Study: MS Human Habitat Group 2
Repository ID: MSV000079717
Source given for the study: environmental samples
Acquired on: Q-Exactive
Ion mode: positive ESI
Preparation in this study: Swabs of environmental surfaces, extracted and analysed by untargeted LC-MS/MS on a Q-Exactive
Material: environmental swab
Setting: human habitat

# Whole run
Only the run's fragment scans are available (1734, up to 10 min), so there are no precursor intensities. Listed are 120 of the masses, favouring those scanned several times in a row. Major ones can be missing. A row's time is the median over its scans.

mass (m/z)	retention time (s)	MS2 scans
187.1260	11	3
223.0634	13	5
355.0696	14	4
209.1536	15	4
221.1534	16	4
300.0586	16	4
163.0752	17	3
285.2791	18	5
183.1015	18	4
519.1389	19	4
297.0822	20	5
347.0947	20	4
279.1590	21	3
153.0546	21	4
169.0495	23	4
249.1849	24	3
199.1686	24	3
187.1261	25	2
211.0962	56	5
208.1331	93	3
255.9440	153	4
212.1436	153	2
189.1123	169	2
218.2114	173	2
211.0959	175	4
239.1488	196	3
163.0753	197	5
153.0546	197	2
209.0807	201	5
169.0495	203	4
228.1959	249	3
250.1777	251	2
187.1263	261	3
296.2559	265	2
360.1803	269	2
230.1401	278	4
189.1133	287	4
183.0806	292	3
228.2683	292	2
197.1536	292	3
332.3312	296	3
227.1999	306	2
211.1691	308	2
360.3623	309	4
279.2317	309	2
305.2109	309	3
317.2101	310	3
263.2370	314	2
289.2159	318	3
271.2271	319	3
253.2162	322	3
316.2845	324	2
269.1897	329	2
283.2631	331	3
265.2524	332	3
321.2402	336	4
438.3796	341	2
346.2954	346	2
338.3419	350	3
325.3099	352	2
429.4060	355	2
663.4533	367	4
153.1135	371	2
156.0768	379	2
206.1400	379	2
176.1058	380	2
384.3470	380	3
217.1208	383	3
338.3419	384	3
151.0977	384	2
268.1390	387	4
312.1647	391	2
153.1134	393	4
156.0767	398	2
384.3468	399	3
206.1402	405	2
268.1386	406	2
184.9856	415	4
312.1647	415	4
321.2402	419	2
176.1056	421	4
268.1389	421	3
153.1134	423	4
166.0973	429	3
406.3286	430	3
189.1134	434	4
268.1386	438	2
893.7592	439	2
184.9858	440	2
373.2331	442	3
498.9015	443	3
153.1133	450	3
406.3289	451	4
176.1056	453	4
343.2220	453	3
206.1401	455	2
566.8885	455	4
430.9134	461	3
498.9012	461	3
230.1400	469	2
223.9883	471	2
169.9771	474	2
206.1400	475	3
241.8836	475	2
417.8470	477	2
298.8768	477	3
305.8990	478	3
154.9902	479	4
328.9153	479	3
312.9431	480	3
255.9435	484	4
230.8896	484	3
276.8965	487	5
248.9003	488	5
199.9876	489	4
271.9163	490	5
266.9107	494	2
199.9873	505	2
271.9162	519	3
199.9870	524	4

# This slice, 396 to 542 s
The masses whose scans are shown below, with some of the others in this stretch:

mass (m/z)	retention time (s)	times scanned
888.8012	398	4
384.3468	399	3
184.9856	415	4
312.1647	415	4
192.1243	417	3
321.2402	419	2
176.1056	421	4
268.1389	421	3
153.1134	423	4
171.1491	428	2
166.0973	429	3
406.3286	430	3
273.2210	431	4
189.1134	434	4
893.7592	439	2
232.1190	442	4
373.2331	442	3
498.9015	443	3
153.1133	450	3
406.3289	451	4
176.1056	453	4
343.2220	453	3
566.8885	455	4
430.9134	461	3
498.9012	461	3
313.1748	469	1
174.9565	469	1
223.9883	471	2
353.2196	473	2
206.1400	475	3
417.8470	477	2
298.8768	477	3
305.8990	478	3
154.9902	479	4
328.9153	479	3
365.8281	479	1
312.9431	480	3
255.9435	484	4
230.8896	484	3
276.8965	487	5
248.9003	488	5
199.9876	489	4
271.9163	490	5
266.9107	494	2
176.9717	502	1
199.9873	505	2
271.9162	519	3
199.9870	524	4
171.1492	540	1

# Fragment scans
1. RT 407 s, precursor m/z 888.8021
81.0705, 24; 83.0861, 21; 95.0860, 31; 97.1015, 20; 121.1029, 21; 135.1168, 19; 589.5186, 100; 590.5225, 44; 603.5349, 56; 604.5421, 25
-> Fragments: 603.5349 C39H71O4+, 589.5186 C38H69O4+, 95.0860 C7H11+, 81.0705 C6H9+. Lipid: TG 53:3 (C56H102O6, [M+NH4]+).

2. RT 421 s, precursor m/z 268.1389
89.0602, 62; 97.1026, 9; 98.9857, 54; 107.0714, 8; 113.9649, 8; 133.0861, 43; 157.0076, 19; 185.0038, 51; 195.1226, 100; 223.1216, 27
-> Ion formula probably C10H22NO7+. This spectrum alone may not be enough to confirm it. Estimated probability 0.74.

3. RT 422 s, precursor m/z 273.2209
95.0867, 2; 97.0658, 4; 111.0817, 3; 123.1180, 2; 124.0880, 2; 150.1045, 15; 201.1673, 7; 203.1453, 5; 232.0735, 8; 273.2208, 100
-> Likely formula C19H28O ([M+H]+, ion C19H29O+).

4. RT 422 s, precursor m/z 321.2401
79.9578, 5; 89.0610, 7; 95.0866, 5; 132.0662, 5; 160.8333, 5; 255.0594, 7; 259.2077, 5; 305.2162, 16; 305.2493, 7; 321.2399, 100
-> Ion formula probably C18H34NaO3+. This spectrum alone may not be enough to confirm it.

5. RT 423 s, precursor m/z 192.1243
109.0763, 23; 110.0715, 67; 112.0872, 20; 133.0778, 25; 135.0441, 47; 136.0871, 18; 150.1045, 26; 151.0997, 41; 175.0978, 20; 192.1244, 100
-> Mass differences fit NH3 to 175.0978. Fragment formulas: 175.0978 C9H11N4+, 110.0715 C5H8N3+, 109.0763 C6H9N2+. Ion formula C9H14N5+; adduct and structure open.

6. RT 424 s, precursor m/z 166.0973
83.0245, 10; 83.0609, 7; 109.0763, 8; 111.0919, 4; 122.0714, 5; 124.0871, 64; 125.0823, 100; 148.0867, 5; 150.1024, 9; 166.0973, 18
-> Mass differences fit C2H2O to 124.0871. Ion formula C8H12N3O+; adduct and structure open. A better scan would help confirm this.

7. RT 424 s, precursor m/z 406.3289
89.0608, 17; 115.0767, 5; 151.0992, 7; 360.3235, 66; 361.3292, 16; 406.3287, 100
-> Mass differences fit CH2O2 to 360.3235. Likely formula C23H45NO3 ([M+Na]+, ion C23H45NNaO3+). This ion alone may not settle the call. Estimated probability 0.87.

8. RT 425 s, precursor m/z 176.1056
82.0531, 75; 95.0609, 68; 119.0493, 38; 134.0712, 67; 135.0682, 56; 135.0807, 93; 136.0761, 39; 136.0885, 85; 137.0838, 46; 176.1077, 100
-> Small ions: 136.0761 C8H10NO+, 135.0807 C9H11O+, 134.0712 C7H8N3+. Commonly read as 136.0761 (tyrosine immonium), though other structures fit. Formula: undetermined. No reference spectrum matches.

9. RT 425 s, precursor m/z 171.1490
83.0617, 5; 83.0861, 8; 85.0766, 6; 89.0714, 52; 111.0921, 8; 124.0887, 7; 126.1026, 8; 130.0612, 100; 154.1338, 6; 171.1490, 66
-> Ion formula probably C9H19N2O+. This spectrum alone may not be enough to confirm it.

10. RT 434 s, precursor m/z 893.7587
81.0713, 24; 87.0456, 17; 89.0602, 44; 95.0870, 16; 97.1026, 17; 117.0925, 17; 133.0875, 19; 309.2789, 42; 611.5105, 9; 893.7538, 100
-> Ion formula probably C56H102NaO6+. This spectrum alone may not be enough to confirm it. Estimated probability 0.51.

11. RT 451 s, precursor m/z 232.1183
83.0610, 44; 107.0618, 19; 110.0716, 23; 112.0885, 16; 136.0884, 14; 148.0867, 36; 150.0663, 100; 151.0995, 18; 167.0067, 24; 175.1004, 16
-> Small ions: 110.0716 C5H8N3+, 83.0610 C4H7N2+. Commonly read as 110.0716 (histidine immonium), though other structures fit. Formula: undetermined. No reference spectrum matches.

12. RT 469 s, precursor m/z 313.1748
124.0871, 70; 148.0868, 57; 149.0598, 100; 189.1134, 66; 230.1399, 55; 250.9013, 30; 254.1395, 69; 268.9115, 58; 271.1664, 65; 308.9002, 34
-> Small ions: 148.0868 C8H10N3+, 124.0871 C6H10N3+. Formula: undetermined. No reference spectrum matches.

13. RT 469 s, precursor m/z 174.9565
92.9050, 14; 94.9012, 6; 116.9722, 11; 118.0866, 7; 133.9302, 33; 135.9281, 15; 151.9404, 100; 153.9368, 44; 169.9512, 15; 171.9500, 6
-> Reads as inorganic or metal-containing ion. Estimated probability 0.80.

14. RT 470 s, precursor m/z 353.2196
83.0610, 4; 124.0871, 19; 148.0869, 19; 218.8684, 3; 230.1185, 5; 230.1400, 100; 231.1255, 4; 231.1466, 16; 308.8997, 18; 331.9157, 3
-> Probably not a sample metabolite as such: magnesium adduct ion, MgC13H35N3O4S+. Estimated probability 0.71.

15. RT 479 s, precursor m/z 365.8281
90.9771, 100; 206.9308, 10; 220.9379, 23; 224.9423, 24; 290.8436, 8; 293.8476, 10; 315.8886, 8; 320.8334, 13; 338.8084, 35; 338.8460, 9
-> Reads as inorganic or metal-containing ion. Estimated probability 0.80.

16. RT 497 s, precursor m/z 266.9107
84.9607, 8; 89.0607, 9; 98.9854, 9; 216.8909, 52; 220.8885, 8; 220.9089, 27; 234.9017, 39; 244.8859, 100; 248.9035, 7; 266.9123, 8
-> Reads as inorganic or metal-containing ion. Estimated probability 0.80.

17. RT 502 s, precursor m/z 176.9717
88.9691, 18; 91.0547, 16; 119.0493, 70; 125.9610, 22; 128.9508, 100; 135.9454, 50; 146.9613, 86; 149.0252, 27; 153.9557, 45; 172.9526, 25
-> Reads as inorganic or metal-containing ion. Estimated probability 0.80.

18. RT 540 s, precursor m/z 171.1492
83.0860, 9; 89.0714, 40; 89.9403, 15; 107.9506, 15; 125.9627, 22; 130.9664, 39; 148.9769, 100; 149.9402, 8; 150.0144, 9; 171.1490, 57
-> Ion formula probably C9H19N2O+. This spectrum alone may not be enough to confirm it. Some main peaks are unassigned, so the spectrum may be mixed.

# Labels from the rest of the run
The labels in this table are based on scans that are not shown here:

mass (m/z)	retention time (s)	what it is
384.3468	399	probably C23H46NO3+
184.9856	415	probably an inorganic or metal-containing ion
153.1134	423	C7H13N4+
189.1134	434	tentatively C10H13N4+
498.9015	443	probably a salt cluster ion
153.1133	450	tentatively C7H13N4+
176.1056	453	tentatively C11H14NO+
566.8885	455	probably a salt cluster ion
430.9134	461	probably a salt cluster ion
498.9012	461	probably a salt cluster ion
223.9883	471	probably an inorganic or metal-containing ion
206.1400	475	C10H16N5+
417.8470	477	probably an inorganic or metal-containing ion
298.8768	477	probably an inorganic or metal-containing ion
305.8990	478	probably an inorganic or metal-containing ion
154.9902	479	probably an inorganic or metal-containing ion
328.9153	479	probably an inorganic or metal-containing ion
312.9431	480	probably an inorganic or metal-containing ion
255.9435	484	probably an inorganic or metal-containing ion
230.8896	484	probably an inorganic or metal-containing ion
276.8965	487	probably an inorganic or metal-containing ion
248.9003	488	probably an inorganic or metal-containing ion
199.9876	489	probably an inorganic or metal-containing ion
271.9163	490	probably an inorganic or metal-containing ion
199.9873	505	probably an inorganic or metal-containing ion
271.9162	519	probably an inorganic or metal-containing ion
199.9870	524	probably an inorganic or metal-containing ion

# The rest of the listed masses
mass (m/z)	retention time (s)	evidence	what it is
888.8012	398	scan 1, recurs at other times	TG 53:3, C56H102O6 [M+NH4]+ (perhaps background, or a peak's tail)
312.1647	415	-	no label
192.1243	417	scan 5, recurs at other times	probably C9H14N5+ (perhaps background, or a peak's tail)
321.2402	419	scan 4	tentatively C18H34NaO3+
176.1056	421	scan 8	no label
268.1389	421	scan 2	tentatively C10H22NO7+
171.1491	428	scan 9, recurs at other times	tentatively C9H19N2O+ (perhaps background, or a peak's tail)
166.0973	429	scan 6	probably C8H12N3O+
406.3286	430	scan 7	probably C23H45NO3 [M+Na]+
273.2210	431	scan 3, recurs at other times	probably C19H28O [M+H]+ (perhaps background, or a peak's tail)
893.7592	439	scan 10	tentatively C56H102NaO6+
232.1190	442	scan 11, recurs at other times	no label (perhaps background, or a peak's tail)
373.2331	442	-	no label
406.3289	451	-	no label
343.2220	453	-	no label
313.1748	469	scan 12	no label
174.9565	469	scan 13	probably an inorganic or metal-containing ion
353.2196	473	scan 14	probably a magnesium adduct ion
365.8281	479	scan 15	probably an inorganic or metal-containing ion
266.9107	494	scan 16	probably an inorganic or metal-containing ion
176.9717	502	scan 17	probably an inorganic or metal-containing ion
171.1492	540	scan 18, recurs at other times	tentatively C9H19N2O+ (the spectrum may be mixed) (perhaps background, or a peak's tail)